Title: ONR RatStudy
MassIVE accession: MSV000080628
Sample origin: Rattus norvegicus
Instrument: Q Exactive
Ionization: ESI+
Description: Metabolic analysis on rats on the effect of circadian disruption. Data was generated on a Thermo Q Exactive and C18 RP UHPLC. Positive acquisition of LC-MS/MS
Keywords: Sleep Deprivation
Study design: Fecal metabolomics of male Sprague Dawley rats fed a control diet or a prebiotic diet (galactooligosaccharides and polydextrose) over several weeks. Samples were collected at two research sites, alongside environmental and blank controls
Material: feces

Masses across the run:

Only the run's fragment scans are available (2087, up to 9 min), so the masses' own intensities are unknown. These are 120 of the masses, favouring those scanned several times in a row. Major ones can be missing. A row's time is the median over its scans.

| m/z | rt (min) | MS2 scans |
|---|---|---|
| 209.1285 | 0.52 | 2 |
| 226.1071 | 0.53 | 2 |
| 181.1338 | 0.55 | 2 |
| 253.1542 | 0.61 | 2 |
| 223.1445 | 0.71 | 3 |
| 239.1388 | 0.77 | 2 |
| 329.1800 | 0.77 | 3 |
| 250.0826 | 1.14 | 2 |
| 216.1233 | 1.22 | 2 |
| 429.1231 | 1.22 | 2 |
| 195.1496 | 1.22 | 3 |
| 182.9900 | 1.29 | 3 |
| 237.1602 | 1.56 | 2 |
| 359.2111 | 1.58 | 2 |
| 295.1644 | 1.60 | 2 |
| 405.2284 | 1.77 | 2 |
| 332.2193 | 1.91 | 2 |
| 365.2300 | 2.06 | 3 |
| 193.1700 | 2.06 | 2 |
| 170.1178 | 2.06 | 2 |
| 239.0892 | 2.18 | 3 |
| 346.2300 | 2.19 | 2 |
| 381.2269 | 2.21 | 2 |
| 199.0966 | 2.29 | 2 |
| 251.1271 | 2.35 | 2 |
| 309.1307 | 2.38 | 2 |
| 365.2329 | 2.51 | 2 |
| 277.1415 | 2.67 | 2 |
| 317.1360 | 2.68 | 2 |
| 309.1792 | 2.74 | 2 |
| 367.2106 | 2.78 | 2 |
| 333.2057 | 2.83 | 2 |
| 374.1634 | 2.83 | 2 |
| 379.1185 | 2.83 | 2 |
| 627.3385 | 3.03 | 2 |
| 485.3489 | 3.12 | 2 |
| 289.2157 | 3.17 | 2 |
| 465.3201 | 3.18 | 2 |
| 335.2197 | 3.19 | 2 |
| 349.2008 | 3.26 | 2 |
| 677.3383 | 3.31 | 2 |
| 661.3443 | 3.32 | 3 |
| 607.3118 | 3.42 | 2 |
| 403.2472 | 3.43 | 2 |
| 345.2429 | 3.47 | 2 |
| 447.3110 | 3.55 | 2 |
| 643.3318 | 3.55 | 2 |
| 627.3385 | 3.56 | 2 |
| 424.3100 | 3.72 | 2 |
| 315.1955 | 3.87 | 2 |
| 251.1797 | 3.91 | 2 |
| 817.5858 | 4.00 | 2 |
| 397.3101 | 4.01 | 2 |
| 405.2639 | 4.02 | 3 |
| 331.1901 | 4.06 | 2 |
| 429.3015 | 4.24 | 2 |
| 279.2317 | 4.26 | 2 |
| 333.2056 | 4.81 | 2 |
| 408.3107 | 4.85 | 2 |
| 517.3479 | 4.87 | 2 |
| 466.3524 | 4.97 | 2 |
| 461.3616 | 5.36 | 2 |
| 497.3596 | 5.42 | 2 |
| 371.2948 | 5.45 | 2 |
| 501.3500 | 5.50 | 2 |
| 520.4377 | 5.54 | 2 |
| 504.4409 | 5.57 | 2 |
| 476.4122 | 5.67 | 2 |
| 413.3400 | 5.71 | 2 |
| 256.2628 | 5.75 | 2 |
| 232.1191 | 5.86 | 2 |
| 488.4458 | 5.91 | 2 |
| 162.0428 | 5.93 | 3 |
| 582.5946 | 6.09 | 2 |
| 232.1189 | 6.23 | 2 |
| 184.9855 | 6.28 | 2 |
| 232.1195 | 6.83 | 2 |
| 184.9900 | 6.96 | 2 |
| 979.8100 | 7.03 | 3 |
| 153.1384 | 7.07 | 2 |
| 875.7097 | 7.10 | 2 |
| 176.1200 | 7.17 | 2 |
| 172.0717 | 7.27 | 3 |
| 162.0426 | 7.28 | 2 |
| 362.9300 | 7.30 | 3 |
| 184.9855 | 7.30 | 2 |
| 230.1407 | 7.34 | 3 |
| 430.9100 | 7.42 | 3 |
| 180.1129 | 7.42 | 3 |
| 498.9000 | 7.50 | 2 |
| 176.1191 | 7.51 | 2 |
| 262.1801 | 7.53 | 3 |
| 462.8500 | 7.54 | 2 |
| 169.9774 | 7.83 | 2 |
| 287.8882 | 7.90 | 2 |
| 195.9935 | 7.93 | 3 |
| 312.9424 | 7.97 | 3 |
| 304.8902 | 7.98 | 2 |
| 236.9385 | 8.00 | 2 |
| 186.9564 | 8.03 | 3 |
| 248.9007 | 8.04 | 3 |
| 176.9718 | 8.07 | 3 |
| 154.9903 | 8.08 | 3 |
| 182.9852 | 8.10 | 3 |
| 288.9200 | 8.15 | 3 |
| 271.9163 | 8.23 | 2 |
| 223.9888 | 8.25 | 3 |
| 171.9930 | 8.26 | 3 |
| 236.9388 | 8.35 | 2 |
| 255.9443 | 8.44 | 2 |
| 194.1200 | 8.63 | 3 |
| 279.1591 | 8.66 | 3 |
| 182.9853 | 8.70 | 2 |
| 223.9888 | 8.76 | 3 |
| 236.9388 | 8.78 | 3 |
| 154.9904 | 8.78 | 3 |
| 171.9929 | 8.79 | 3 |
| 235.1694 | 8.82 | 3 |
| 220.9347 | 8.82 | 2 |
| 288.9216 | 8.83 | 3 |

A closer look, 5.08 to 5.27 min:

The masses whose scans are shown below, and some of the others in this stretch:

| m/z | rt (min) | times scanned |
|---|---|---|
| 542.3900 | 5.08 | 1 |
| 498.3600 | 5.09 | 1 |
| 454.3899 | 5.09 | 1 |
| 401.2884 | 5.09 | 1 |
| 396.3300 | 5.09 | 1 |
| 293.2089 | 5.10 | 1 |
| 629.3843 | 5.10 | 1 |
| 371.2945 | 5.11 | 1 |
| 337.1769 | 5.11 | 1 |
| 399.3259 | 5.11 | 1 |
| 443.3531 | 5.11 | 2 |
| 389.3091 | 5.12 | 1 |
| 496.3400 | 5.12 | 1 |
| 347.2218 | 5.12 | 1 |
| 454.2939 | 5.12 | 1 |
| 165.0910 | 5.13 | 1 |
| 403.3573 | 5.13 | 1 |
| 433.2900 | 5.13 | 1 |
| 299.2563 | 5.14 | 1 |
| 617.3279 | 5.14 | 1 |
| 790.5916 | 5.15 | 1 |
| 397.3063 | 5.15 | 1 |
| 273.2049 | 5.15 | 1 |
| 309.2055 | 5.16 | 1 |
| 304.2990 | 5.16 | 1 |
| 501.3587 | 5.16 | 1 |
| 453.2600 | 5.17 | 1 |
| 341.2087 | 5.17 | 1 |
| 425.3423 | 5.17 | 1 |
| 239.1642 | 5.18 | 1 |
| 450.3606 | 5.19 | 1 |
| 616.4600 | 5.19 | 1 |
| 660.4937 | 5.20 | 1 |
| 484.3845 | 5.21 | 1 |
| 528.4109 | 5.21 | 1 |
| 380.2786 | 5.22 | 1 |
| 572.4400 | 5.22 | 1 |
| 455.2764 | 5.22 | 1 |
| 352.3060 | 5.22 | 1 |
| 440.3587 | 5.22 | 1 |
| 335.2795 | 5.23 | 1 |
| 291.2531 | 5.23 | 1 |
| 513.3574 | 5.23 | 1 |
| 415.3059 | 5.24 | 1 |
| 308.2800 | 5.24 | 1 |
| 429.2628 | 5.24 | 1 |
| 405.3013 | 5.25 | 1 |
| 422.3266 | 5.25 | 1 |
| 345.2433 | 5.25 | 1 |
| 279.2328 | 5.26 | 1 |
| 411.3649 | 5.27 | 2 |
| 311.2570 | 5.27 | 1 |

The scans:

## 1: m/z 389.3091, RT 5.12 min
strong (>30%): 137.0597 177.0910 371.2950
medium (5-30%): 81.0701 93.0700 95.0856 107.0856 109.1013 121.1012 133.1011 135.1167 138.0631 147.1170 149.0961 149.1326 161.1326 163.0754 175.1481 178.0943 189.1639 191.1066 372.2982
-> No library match. No confident formula. Fragments with one fitting formula: 161.1326 C12H17+, 149.1326 C11H17+, 147.1170 C11H15+, 135.1167 C10H15+, 133.1011 C10H13+, 121.1012 C9H13+, 109.1013 C8H13+, 107.0856 C8H11+, 95.0856 C7H11+, 93.0700 C7H9+, 81.0701 C6H9+.

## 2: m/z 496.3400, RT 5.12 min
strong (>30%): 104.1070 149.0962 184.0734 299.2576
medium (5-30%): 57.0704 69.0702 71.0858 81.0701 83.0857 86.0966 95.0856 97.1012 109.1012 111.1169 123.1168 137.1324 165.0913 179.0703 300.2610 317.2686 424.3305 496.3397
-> LPC 16:0, C24H50NO7P, [M+H]+; lysophosphatidylcholine by its class-specific fragments.
Assigned peaks:
  57.0704 = C4H9+
  69.0702 = C5H9+
  71.0858 = C5H11+
  81.0701 = C6H9+
  83.0857 = C6H11+
  86.0966 = C5H12N+
  95.0856 = C7H11+
  97.1012 = C7H13+
  104.1070 = C5H14NO+
  109.1012 = C8H13+
  111.1169 = C8H15+
  123.1168 = C9H15+
  137.1324 = C10H17+
  149.0962 = C10H13O+
  165.0913 = C10H13O2+
  179.0703 = C10H11O3+
  184.0734 = C5H15NO4P+
  299.2576 = C18H35O3+ (C6H16NO4P lost)
  317.2686 = C18H37O4+ (C6H14NO3P lost)
  496.3397 = C24H51NO7P+ precursor

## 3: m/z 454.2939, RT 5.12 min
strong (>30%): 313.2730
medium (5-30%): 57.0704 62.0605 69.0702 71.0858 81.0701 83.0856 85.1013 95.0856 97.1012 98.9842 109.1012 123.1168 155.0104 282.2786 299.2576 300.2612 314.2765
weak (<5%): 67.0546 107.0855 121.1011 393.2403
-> [M+H]+ of LPE 16:0, C21H44NO7P (rule-based lipid annotation).
Assigned peaks:
  57.0704 = C4H9+
  62.0605 = C2H8NO+
  67.0546 = C5H7+
  69.0702 = C5H9+
  71.0858 = C5H11+
  81.0701 = C6H9+
  83.0856 = C6H11+
  85.1013 = C6H13+
  95.0856 = C7H11+
  97.1012 = C7H13+
  98.9842 = H4O4P+
  107.0855 = C8H11+
  109.1012 = C8H13+
  121.1011 = C9H13+
  123.1168 = C9H15+
  155.0104 = C3H8O5P+
  282.2786 = C18H36NO+ (C3H9O6P lost)
  299.2576 = C18H35O3+ (C3H10NO4P lost)
  313.2730 = C19H37O3+ (C2H8NO4P lost)
  393.2403 = C19H38O6P+ (C2H7NO lost)

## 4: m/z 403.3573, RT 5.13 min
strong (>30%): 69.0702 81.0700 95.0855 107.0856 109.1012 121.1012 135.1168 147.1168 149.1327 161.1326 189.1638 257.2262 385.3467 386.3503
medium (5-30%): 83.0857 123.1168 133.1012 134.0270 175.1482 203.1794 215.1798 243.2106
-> Ion formula C27H47O2+; adduct and structure open. Estimated probability 1.00. Likely class: Steroids and steroid derivatives.
Assigned peaks:
  69.0702 = C5H9+
  81.0700 = C6H9+
  83.0857 = C6H11+
  95.0855 = C7H11+
  107.0856 = C8H11+
  109.1012 = C8H13+
  121.1012 = C9H13+
  123.1168 = C9H15+
  133.1012 = C10H13+
  135.1168 = C10H15+
  147.1168 = C11H15+
  149.1327 = C11H17+
  161.1326 = C12H17+
  175.1482 = C13H19+
  189.1638 = C14H21+
  203.1794 = C15H23+
  215.1798 = C16H23+ (C11H24O2 lost)
  243.2106 = C18H27+ (C9H20O2 lost)
  257.2262 = C19H29+ (C8H18O2 lost)
  385.3467 = C27H45O+ (H2O lost)

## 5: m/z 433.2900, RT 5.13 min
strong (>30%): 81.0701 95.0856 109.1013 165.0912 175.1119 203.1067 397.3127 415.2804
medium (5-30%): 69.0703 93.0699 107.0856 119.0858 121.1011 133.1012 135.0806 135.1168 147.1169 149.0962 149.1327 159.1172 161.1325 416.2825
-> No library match. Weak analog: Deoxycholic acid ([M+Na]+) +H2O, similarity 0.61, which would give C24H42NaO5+. Ranked ion formulas (unconfirmed): C21H41N2O7+ 0.73. The first would be C21H40N2O7 as [M+H]+. Assuming C21H41N2O7+: assigned ions: 415.2804 C21H39N2O6+, 203.1067 C13H15O2+, 175.1119 C12H15O+, 165.0912 C10H13O2+, 161.1325 C12H17+, 159.1172 C12H15+, 149.1327 C11H17+, 149.0962 C10H13O+, 147.1169 C11H15+, 135.1168 C10H15+, 135.0806 C9H11O+, 133.1012 C10H13+, 121.1011 C9H13+, 119.0858 C9H11+, 109.1013 C8H13+, 107.0856 C8H11+, 95.0856 C7H11+, 93.0699 C7H9+, 81.0701 C6H9+, 69.0703 C5H9+. Losses from the precursor: H2O to 415.2804.

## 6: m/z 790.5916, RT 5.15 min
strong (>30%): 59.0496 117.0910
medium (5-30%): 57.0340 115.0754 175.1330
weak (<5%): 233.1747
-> Likely CC(O)COC(C)COC(C)COC(C)COC(C)COC(C)COC(C)COC(C)COC(C)COC(C)COC(C)COC(C)COC(C)CO (C39H80O14, [M+NH4]+). Estimated probability 0.77. Likely class: Organooxygen compounds.
Assigned peaks:
  57.0340 = C3H5O+
  59.0496 = C3H7O+
  115.0754 = C6H11O2+
  117.0910 = C6H13O2+
  175.1330 = C9H19O3+
  233.1747 = C12H25O4+
Structure candidates for C39H80O14 [M+NH4]+, most likely first:
  CC(O)COC(C)COC(C)COC(C)COC(C)COC(C)COC(C)COC(C)COC(C)COC(C)COC(C)COC(C)COC(C)CO: 0.77
  other: 0.23

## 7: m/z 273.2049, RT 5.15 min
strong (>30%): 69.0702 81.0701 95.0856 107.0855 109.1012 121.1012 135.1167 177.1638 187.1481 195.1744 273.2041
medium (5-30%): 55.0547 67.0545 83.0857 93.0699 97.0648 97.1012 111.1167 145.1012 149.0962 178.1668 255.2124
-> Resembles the [M+H]+ spectrum of 10-Methoxy-10-oxodecanoic acid (COC(=O)CCCCCCCCC(=O)O, m/z 217.1434); the precursor differs by +C4H8. That gives C15H28O4 ([M+H]+). Treat the relationship as a lead only.
Assigned peaks:
  55.0547 = C4H7+
  67.0545 = C5H7+
  69.0702 = C5H9+
  81.0701 = C6H9+ (C9H20O4 lost)
  83.0857 = C6H11+ (C9H18O4 lost)
  93.0699 = C7H9+
  95.0856 = C7H11+ (C8H18O4 lost)
  97.0648 = C6H9O+ (C9H20O3 lost)
  97.1012 = C7H13+ (C8H16O4 lost)
  107.0855 = C8H11+
  111.1167 = C8H15+ (C7H14O4 lost)
  121.1012 = C9H13+
  135.1167 = C10H15+
  149.0962 = C10H13O+
  177.1638 = C13H21+
  187.1481 = C14H19+
  195.1744 = C13H23O+ (C2H6O3 lost)
  273.2041 = C15H29O4+ precursor

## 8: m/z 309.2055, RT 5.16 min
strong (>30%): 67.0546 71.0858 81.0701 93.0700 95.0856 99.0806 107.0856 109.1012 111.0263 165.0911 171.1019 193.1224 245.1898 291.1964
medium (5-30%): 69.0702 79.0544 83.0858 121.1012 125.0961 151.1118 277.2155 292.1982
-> Ion C18H29O4+, likely [M+H]+ of C18H28O4; structure open. Estimated probability 0.93.
Assigned peaks:
  67.0546 = C5H7+
  69.0702 = C5H9+
  71.0858 = C5H11+
  79.0544 = C6H7+
  81.0701 = C6H9+
  83.0858 = C6H11+
  93.0700 = C7H9+
  95.0856 = C7H11+
  99.0806 = C6H11O+
  107.0856 = C8H11+
  109.1012 = C8H13+
  121.1012 = C9H13+ (C9H16O4 lost)
  125.0961 = C8H13O+ (C10H16O3 lost)
  151.1118 = C10H15O+ (C8H14O3 lost)
  165.0911 = C10H13O2+ (C8H16O2 lost)
  171.1019 = C9H15O3+ (C9H14O lost)
  193.1224 = C12H17O2+ (C6H12O2 lost)
  245.1898 = C17H25O+ (CH2O2 + H2O lost)
  291.1964 = C18H27O3+ (H2O lost)

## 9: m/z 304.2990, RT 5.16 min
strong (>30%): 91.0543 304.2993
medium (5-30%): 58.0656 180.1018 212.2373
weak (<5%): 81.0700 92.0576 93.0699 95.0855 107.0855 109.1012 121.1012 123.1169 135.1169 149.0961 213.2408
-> [M]+ of C21H38N; a weak lead is Benzododecinium, CCCCCCCCCCCC[N+](C)(C)Cc1ccccc1 or something close to it. Estimated probability 0.64. Likely class: Benzene and substituted derivatives.
Assigned peaks:
  58.0656 = C3H8N+
  81.0700 = C6H9+
  91.0543 = C7H7+
  95.0855 = C7H11+
  109.1012 = C8H13+ (C13H25N lost)
  121.1012 = C9H13+ (C12H25N lost)
  135.1169 = C10H15+ (C11H23N lost)
  212.2373 = C14H30N+ (C7H8 lost)
  304.2993 = C21H38N+ precursor

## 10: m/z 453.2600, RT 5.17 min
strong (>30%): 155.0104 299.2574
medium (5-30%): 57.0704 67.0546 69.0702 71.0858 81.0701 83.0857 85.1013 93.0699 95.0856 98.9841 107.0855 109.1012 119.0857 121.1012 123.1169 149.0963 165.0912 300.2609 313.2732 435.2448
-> Ion formula probably C21H42O8P+. Estimated probability 0.70. Likely class: Glycerophospholipids.
Assigned peaks:
  57.0704 = C4H9+
  67.0546 = C5H7+
  69.0702 = C5H9+
  71.0858 = C5H11+
  81.0701 = C6H9+
  83.0857 = C6H11+
  85.1013 = C6H13+
  93.0699 = C7H9+
  95.0856 = C7H11+
  98.9841 = H4O4P+
  107.0855 = C8H11+
  109.1012 = C8H13+
  119.0857 = C9H11+
  121.1012 = C9H13+
  123.1169 = C9H15+
  149.0963 = C10H13O+
  155.0104 = C3H8O5P+
  165.0912 = C10H13O2+
  299.2574 = C18H35O3+ (C3H7O5P lost)
  313.2732 = C19H37O3+ (C2H5O5P lost)

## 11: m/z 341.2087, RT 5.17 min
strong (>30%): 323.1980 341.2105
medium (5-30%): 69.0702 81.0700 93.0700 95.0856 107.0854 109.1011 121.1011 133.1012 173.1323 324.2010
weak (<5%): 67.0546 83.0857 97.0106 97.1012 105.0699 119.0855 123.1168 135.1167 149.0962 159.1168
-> Ion C20H30NaO3+, likely [M+Na]+ of C20H30O3; structure open. This scan alone may not settle the call. Estimated probability 0.82.
Assigned peaks:
  67.0546 = C5H7+
  69.0702 = C5H9+
  81.0700 = C6H9+
  83.0857 = C6H11+
  93.0700 = C7H9+
  95.0856 = C7H11+
  97.1012 = C7H13+
  107.0854 = C8H11+
  109.1011 = C8H13+
  121.1011 = C9H13+
  123.1168 = C9H15+
  133.1012 = C10H13+
  135.1167 = C10H15+
  149.0962 = C10H13O+ (C10H17NaO2 lost)
  173.1323 = C13H17+ (C7H13NaO3 lost)
  323.1980 = C20H28NaO2+ (H2O lost)
  341.2105 = C20H30NaO3+ precursor
Structure candidates for C20H30O3 [M+Na]+, most likely first:
  12-Hydroxyabietic acid, CC(C)C1=CC2=CCC3C(C)(C(=O)O)CCCC3(C)C2CC1O: 0.05
  (Ent-7alpha)-7-Hydroxy-8(14),15-pimaradien-19-oic acid, C=CC1(C)C=C2C(O)CC3C(C)(C(=O)O)CCCC3(C)C2CC1: 0.05
  other: 0.90

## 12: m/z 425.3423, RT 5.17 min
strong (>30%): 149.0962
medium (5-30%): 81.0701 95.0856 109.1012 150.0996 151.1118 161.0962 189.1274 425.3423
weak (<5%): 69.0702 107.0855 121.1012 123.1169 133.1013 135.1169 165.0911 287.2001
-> [M+H]+ of C29H44O2; a weak lead is alpha-Tocotrienol, CC(C)=CCCC(C)=CCCC(C)=CCCC1(C)CCc2c(C)c(O)c(C)c(C)c2O1 or something close to it. Estimated probability 0.51. Likely class: Prenol lipids.
Assigned peaks:
  81.0701 = C6H9+
  95.0856 = C7H11+
  109.1012 = C8H13+
  121.1012 = C9H13+
  123.1169 = C9H15+
  149.0962 = C10H13O+
  151.1118 = C10H15O+
  161.0962 = C11H13O+
  165.0911 = C10H13O2+
  189.1274 = C13H17O+
  425.3423 = C29H45O2+ precursor
Structure candidates for C29H44O2 [M+H]+, most likely first:
  alpha-Tocotrienol, CC(C)=CCCC(C)=CCCC(C)=CCCC1(C)CCc2c(C)c(O)c(C)c(C)c2O1: 0.31
  CC(=CCCC(C)=CCCC(C)=CCCC1(C)CCc2c(C)cc(C)c(C)c2O1)CO (in silico): 0.06
  CC(C)C1=C2C3CCC4C(C)(CCC5C(C)(C)CCCC54C)C3CCC2(C=O)CC1=O: 0.03
  other: 0.60

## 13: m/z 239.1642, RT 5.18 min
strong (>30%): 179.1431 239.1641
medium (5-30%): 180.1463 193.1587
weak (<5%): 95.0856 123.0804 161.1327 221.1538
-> Ion formula C14H23O3+; adduct and structure open. Estimated probability 1.00.
Assigned peaks:
  123.0804 = C8H11O+ (C6H12O2 lost)
  161.1327 = C12H17+ (C2H6O3 lost)
  179.1431 = C12H19O+ (C2H4O2 lost)
  193.1587 = C13H21O+ (CH2O2 lost)
  239.1641 = C14H23O3+ precursor

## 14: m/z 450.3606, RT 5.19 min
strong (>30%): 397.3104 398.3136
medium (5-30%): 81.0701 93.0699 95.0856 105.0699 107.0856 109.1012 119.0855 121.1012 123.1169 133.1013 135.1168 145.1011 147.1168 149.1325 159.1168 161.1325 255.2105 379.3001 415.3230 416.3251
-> Ion C27H48NO4+, likely [M+NH4]+ of C27H44O4; structure open. Estimated probability 0.88. Likely class: Steroids and steroid derivatives.
Assigned peaks:
  81.0701 = C6H9+
  93.0699 = C7H9+
  95.0856 = C7H11+
  105.0699 = C8H9+
  107.0856 = C8H11+
  109.1012 = C8H13+
  119.0855 = C9H11+
  121.1012 = C9H13+
  123.1169 = C9H15+
  133.1013 = C10H13+
  135.1168 = C10H15+
  145.1011 = C11H13+
  147.1168 = C11H15+
  149.1325 = C11H17+
  159.1168 = C12H15+
  161.1325 = C12H17+
  379.3001 = C27H39O+
  397.3104 = C27H41O2+ (2 H2O + NH3 lost)
  415.3230 = C27H43O3+ (H2O + NH3 lost)
Structure candidates for C27H44O4 [M+NH4]+, most likely first:
  3beta,7alpha-Dihydroxy-5-cholestenoate, CC(CCCC(C)C1CCC2C3C(O)C=C4CC(O)CCC4(C)C3CCC12C)C(=O)O: 0.17
  CC(CCCC(C)C1CCC2C3=CCC4CC(O)CCC4(C)C3CC(O)C21C)C(=O)O (in silico): 0.03
  other: 0.80

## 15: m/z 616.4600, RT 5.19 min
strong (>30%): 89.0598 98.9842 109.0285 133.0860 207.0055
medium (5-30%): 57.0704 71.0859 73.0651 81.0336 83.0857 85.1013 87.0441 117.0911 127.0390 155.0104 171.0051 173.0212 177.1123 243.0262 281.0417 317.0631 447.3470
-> Ion C30H66NO11+, likely [M+NH4]+ of C30H62O11; structure open. Estimated probability 0.74.
Assigned peaks:
  57.0704 = C4H9+
  71.0859 = C5H11+
  73.0651 = C4H9O+
  81.0336 = C5H5O+
  83.0857 = C6H11+
  85.1013 = C6H13+
  87.0441 = C4H7O2+
  89.0598 = C4H9O2+
  109.0285 = C6H5O2+
  117.0911 = C6H13O2+
  127.0390 = C6H7O3+
  133.0860 = C6H13O3+
  177.1123 = C8H17O4+
Structure candidates for C30H62O11 [M+NH4]+, most likely first:
  CCCCCCCCCCOCCOCCOCCOCCOCCOCCOCCOCCOCCOCCO: 0.46
  CCCCCCCCCCCCOOCCOCCOCCOCCOCCOCCOCCOCCOCCO: 0.05
  CCCCCCCCCCC(O)COCCOCCOCCOCCOCCOCCOCCOCCOCCO: 0.04
  other: 0.45

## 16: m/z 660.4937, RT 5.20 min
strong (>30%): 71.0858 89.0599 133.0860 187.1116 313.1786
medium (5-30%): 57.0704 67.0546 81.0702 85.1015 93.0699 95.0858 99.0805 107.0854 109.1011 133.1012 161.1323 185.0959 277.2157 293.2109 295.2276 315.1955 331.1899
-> Ion formula probably C32H70NO12+. This scan alone may not settle the call. Estimated probability 0.59.
Assigned peaks:
  57.0704 = C4H9+
  67.0546 = C5H7+
  71.0858 = C5H11+
  81.0702 = C6H9+
  85.1015 = C6H13+
  89.0599 = C4H9O2+
  93.0699 = C7H9+
  95.0858 = C7H11+
  99.0805 = C6H11O+
  107.0854 = C8H11+
  109.1011 = C8H13+
  133.0860 = C6H13O3+
  133.1012 = C10H13+
  161.1323 = C12H17+
  185.0959 = C13H13O+
  187.1116 = C13H15O+
  277.2157 = C18H29O2+
  293.2109 = C18H29O3+
  295.2276 = C18H31O3+
  313.1786 = C20H25O3+
  315.1955 = C20H27O3+
  331.1899 = C20H27O4+
Structure candidates for C32H66O12 [M+NH4]+, most likely first:
  CCCCCCCCCCOCCOCCOCCOCCOCCOCCOCCOCCOCCOCCOCCO: 0.32
  other: 0.68

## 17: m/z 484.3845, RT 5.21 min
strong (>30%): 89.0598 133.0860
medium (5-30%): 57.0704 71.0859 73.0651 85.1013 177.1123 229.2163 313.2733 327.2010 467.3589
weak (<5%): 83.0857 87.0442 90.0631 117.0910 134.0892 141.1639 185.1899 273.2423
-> [M+NH4]+ of C24H50O8; a weak lead is CCCCCCCCCCOCCOCCOCCOCCOCCOCCOCCO or something close to it. Estimated probability 0.67. Likely class: Organooxygen compounds.
Assigned peaks:
  57.0704 = C4H9+
  71.0859 = C5H11+
  73.0651 = C4H9O+
  83.0857 = C6H11+
  85.1013 = C6H13+
  89.0598 = C4H9O2+
  117.0910 = C6H13O2+
  133.0860 = C6H13O3+
  177.1123 = C8H17O4+
  229.2163 = C14H29O2+
  327.2010 = C14H31O8+ (C10H23N lost)
  467.3589 = C24H51O8+ (NH3 lost)

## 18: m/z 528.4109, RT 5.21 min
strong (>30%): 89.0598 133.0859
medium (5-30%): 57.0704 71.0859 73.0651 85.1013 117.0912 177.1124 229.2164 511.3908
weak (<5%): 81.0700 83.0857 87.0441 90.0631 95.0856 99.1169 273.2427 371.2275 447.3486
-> [M+NH4]+ of C26H54O9; probably CCCCCCCCCCOCCOCCOCCOCCOCCOCCOCCOCCO or a near isomer. Estimated probability 0.71. Likely class: Organooxygen compounds.
Assigned peaks:
  57.0704 = C4H9+
  71.0859 = C5H11+
  73.0651 = C4H9O+
  83.0857 = C6H11+
  85.1013 = C6H13+
  87.0441 = C4H7O2+
  89.0598 = C4H9O2+
  117.0912 = C6H13O2+
  133.0859 = C6H13O3+
  177.1124 = C8H17O4+
  229.2164 = C14H29O2+
  273.2427 = C16H33O3+

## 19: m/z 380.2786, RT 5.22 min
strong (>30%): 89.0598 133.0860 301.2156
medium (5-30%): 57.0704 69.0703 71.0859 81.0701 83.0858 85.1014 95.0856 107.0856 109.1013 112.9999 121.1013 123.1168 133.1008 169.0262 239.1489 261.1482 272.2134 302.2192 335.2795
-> Ion C22H38NO4+, likely [M+NH4]+ of C22H34O4; structure open. Estimated probability 0.84.
Assigned peaks:
  57.0704 = C4H9+
  69.0703 = C5H9+
  71.0859 = C5H11+
  81.0701 = C6H9+
  83.0858 = C6H11+
  85.1014 = C6H13+
  95.0856 = C7H11+
  107.0856 = C8H11+
  109.1013 = C8H13+
  121.1013 = C9H13+
  123.1168 = C9H15+
  133.1008 = C10H13+
  272.2134 = C19H28O+•
  301.2156 = C20H29O2+

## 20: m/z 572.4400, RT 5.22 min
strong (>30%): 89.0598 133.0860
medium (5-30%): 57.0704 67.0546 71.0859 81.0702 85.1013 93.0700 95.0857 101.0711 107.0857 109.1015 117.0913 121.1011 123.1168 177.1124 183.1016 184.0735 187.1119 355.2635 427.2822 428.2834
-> [M+NH4]+ of C28H58O10; a weak lead is CCCCCCCCCCOCCOCCOCCOCCOCCOCCOCCOCCOCCO or something close to it. Estimated probability 0.59. Likely class: Organooxygen compounds.
Assigned peaks:
  57.0704 = C4H9+
  67.0546 = C5H7+
  71.0859 = C5H11+
  81.0702 = C6H9+
  85.1013 = C6H13+
  89.0598 = C4H9O2+
  93.0700 = C7H9+
  95.0857 = C7H11+
  107.0857 = C8H11+
  109.1015 = C8H13+
  117.0913 = C6H13O2+
  121.1011 = C9H13+
  123.1168 = C9H15+
  133.0860 = C6H13O3+
  177.1124 = C8H17O4+
  183.1016 = C10H15O3+
  187.1119 = C13H15O+

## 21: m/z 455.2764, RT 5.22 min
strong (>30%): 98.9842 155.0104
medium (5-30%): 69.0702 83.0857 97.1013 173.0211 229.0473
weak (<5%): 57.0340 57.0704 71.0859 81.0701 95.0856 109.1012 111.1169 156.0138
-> Tentatively the lipid LPG O-15:1 (C21H43O8P, [M+H]+). Estimated probability 0.51.
Assigned peaks:
  57.0340 = C3H5O+
  57.0704 = C4H9+
  69.0702 = C5H9+
  71.0859 = C5H11+
  83.0857 = C6H11+
  95.0856 = C7H11+
  97.1013 = C7H13+
  98.9842 = H4O4P+
  155.0104 = C3H8O5P+
  173.0211 = C3H10O6P+
  229.0473 = C6H14O7P+

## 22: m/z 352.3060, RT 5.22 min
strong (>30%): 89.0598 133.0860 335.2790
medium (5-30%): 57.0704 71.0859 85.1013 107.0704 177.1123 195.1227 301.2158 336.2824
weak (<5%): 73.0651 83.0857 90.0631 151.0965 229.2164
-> Ion C18H42NO5+, likely [M+NH4]+ of C18H38O5; structure open. Estimated probability 0.96. Likely class: Organooxygen compounds.
Assigned peaks:
  57.0704 = C4H9+
  71.0859 = C5H11+
  85.1013 = C6H13+
  107.0704 = C4H11O3+
  151.0965 = C6H15O4+
  195.1227 = C8H19O5+ (C10H23N lost)
  335.2790 = C18H39O5+ (NH3 lost)
Structure candidates for C18H38O5 [M+NH4]+, most likely first:
  2-[2-[2-(2-decoxyethoxy)ethoxy]ethoxy]ethanol, CCCCCCCCCCOCCOCCOCCOCCO: 0.37
  2-[2-[2-[2-(8-methylnonoxy)ethoxy]ethoxy]ethoxy]ethanol, CC(C)CCCCCCCOCCOCCOCCOCCO: 0.05
  other: 0.58

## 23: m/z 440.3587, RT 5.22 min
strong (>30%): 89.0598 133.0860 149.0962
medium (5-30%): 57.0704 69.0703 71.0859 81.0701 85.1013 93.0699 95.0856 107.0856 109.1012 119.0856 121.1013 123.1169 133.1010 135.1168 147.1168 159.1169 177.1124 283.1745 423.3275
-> Ion formula probably C22H50NO7+. Estimated probability 0.56.
Assigned peaks:
  57.0704 = C4H9+
  69.0703 = C5H9+
  71.0859 = C5H11+
  81.0701 = C6H9+
  85.1013 = C6H13+
  89.0598 = C4H9O2+
  93.0699 = C7H9+
  95.0856 = C7H11+
  107.0856 = C8H11+
  109.1012 = C8H13+
  119.0856 = C9H11+
  121.1013 = C9H13+
  123.1169 = C9H15+
  133.0860 = C6H13O3+
  133.1010 = C10H13+
  135.1168 = C10H15+
  147.1168 = C11H15+
  149.0962 = C10H13O+
  159.1169 = C12H15+
  177.1124 = C8H17O4+
  283.1745 = C12H27O7+ (C10H23N lost)
Structure candidates for C22H46O7 [M+NH4]+, most likely first:
  CCCCCCCCCCOCCOCCOCCOCCOCCOCCO: 0.39
  other: 0.61

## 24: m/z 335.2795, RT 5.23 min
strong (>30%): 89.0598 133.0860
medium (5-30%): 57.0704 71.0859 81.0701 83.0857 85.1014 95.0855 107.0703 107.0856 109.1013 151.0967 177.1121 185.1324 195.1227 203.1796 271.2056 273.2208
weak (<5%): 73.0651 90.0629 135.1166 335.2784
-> Comes out with scan 22, and together they fit one molecule, C18H38O5, as [M+NH4]+ there and [M+H]+ here. [M+H]+ of C18H38O5; a weak lead is 2-[2-[2-(2-decoxyethoxy)ethoxy]ethoxy]ethanol, CCCCCCCCCCOCCOCCOCCOCCO or something close to it. Estimated probability 0.66. Likely class: Organooxygen compounds.
Assigned peaks:
  57.0704 = C4H9+
  71.0859 = C5H11+
  73.0651 = C4H9O+
  81.0701 = C6H9+
  83.0857 = C6H11+
  85.1014 = C6H13+
  95.0855 = C7H11+
  107.0703 = C4H11O3+
  107.0856 = C8H11+
  109.1013 = C8H13+
  135.1166 = C10H15+
  151.0967 = C6H15O4+ (C12H24O lost)
  195.1227 = C8H19O5+ (C10H20 lost)
  203.1796 = C15H23+
  335.2784 = C18H39O5+ precursor

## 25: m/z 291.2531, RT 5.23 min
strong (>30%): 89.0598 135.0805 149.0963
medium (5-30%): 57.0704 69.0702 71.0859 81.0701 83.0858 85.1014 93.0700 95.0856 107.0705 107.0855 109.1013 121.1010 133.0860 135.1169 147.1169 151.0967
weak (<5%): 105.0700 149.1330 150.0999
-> [M+H]+ of C16H34O4; a weak lead is 2-[2-(2-decoxyethoxy)ethoxy]ethanol, CCCCCCCCCCOCCOCCOCCO or something close to it. Estimated probability 0.57. Likely class: Organooxygen compounds.
Assigned peaks:
  57.0704 = C4H9+
  69.0702 = C5H9+
  71.0859 = C5H11+
  81.0701 = C6H9+
  83.0858 = C6H11+
  85.1014 = C6H13+
  93.0700 = C7H9+
  95.0856 = C7H11+
  105.0700 = C8H9+
  107.0705 = C4H11O3+ (C12H24O lost)
  107.0855 = C8H11+
  109.1013 = C8H13+
  121.1010 = C9H13+
  135.1169 = C10H15+
  147.1169 = C11H15+
  149.1330 = C11H17+
  151.0967 = C6H15O4+ (C10H20 lost)

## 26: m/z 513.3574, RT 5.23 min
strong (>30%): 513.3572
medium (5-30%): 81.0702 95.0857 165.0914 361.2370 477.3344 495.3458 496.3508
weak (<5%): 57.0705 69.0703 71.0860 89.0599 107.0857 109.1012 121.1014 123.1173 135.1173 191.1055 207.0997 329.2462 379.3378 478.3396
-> Ion formula probably C32H49O5+. This scan alone may not settle the call. Estimated probability 0.68.
Assigned peaks:
  57.0705 = C4H9+
  69.0703 = C5H9+
  71.0860 = C5H11+
  81.0702 = C6H9+
  95.0857 = C7H11+
  107.0857 = C8H11+
  109.1012 = C8H13+
  121.1014 = C9H13+
  123.1173 = C9H15+
  135.1173 = C10H15+
  165.0914 = C10H13O2+
  191.1055 = C12H15O2+
  329.2462 = C22H33O2+ (C10H16O3 lost)
  361.2370 = C22H33O4+ (C10H16O lost)
  379.3378 = C28H43+ (C4H6O5 lost)
  477.3344 = C32H45O3+ (2 H2O lost)
  495.3458 = C32H47O4+ (H2O lost)
  513.3572 = C32H49O5+ precursor

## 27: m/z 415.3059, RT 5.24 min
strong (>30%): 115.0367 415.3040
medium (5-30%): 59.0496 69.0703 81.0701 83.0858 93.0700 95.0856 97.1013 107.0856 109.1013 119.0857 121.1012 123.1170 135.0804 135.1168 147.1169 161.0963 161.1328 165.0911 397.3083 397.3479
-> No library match. No confident formula. Fragments with one fitting formula: 161.1328 C12H17+, 147.1169 C11H15+, 135.1168 C10H15+, 123.1170 C9H15+, 121.1012 C9H13+, 119.0857 C9H11+, 109.1013 C8H13+, 107.0856 C8H11+, 97.1013 C7H13+, 95.0856 C7H11+, 93.0700 C7H9+, 83.0858 C6H11+, 81.0701 C6H9+, 69.0703 C5H9+, 59.0496 C3H7O+.

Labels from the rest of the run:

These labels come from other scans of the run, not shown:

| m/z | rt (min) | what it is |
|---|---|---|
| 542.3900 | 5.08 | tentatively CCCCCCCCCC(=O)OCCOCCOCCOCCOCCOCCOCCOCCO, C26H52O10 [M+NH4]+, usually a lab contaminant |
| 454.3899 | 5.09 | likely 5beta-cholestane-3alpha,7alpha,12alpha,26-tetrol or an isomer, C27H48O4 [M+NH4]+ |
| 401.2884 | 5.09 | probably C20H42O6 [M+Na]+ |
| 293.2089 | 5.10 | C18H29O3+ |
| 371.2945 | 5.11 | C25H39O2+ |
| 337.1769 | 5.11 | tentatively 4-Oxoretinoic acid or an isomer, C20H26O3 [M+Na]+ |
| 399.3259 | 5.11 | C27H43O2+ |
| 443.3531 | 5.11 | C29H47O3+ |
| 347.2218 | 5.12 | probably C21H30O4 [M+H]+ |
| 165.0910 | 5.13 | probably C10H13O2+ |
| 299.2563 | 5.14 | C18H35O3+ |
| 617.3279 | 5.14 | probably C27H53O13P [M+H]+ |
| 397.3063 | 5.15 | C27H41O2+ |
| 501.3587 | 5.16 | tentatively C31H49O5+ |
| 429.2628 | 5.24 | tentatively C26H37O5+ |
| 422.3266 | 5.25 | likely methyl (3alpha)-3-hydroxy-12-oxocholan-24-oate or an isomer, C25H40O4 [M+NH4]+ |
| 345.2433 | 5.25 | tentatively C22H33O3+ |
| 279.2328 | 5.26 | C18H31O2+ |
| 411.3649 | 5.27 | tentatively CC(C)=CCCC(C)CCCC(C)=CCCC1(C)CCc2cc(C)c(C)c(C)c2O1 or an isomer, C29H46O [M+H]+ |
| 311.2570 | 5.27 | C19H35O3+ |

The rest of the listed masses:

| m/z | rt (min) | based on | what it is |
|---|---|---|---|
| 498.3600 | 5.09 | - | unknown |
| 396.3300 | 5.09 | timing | probably [M+NH4]+ of the molecule that gives 401.2884 (C20H42O6) |
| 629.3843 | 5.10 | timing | probably [2M+H]+ of the molecule that gives 337.1769 (tentatively 4-Oxoretinoic acid or an isomer) |
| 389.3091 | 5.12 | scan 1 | unknown |
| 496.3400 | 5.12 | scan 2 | LPC 16:0, C24H50NO7P [M+H]+ |
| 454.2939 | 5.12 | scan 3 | LPE 16:0, C21H44NO7P [M+H]+ |
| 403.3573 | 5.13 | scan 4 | C27H47O2+ |
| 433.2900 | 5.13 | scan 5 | unknown |
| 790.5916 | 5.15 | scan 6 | likely CC(O)COC(C)COC(C)COC(C)COC(C)COC(C)COC(C)COC(C)COC(C)COC(C)COC(C)COC(C)COC(C)CO, C39H80O14 [M+NH4]+, usually a lab contaminant |
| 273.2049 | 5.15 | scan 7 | probably C15H28O4 [M+H]+ |
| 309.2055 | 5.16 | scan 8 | probably C18H28O4 [M+H]+ |
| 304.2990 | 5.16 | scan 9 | tentatively Benzododecinium or an isomer, C21H38N [M]+, usually a lab contaminant |
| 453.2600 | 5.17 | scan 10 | tentatively C21H42O8P+ |
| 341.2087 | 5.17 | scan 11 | probably C20H30O3 [M+Na]+ |
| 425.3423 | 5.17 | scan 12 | tentatively alpha-Tocotrienol or an isomer, C29H44O2 [M+H]+ |
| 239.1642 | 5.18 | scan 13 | C14H23O3+ |
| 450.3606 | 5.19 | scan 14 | probably C27H44O4 [M+NH4]+ |
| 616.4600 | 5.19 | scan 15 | probably C30H62O11 [M+NH4]+ |
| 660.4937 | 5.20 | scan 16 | tentatively C32H70NO12+ |
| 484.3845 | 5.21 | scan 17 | tentatively CCCCCCCCCCOCCOCCOCCOCCOCCOCCOCCO or an isomer, C24H50O8 [M+NH4]+, usually a lab contaminant |
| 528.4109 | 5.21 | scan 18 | likely CCCCCCCCCCOCCOCCOCCOCCOCCOCCOCCOCCO or an isomer, C26H54O9 [M+NH4]+, usually a lab contaminant |
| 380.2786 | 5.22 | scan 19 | probably C22H34O4 [M+NH4]+ |
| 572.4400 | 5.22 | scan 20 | tentatively CCCCCCCCCCOCCOCCOCCOCCOCCOCCOCCOCCOCCO or an isomer, C28H58O10 [M+NH4]+, usually a lab contaminant |
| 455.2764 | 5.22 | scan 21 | tentatively LPG O-15:1, C21H43O8P [M+H]+ |
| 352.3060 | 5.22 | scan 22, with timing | probably [M+NH4]+ of the molecule that gives 335.2795 (C18H38O5), usually a lab contaminant |
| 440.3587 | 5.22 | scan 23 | tentatively C22H50NO7+, in a PEG-type series, so probably a contaminant |
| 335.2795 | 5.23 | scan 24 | tentatively 2-[2-[2-(2-decoxyethoxy)ethoxy]ethoxy]ethanol or an isomer, C18H38O5 [M+H]+, usually a lab contaminant |
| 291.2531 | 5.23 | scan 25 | tentatively 2-[2-(2-decoxyethoxy)ethoxy]ethanol or an isomer, C16H34O4 [M+H]+, usually a lab contaminant |
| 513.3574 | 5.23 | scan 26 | tentatively C32H49O5+ |
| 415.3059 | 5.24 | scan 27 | unknown |
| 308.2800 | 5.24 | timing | probably [M+NH4]+ of the molecule that gives 291.2531 (tentatively 2-[2-(2-decoxyethoxy)ethoxy]ethanol or an isomer), usually a lab contaminant |
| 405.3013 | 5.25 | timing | probably [M+H]+ of the molecule that gives 422.3266 (C25H40O4) |

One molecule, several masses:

- At 5.09 min, 2 masses probably come from one molecule, C20H42O6: 401.2884 [M+Na]+ and 396.3300 [M+NH4]+.
- At 5.11 min, 2 masses probably come from one molecule, tentatively 4-Oxoretinoic acid or an isomer (C20H26O3): 337.1769 [M+Na]+ and 629.3843 [2M+H]+.
- At 5.23 min, 2 masses probably come from one molecule, tentatively 2-[2-[2-(2-decoxyethoxy)ethoxy]ethoxy]ethanol or an isomer (C18H38O5), usually a lab contaminant: 335.2795 [M+H]+ and 352.3060 [M+NH4]+.
- At 5.23 min, 2 masses probably come from one molecule, tentatively 2-[2-(2-decoxyethoxy)ethoxy]ethanol or an isomer (C16H34O4), usually a lab contaminant: 291.2531 [M+H]+ and 308.2800 [M+NH4]+.
- At 5.25 min, 2 masses probably come from one molecule, likely methyl (3alpha)-3-hydroxy-12-oxocholan-24-oate or an isomer (C25H40O4): 422.3266 [M+NH4]+ and 405.3013 [M+H]+.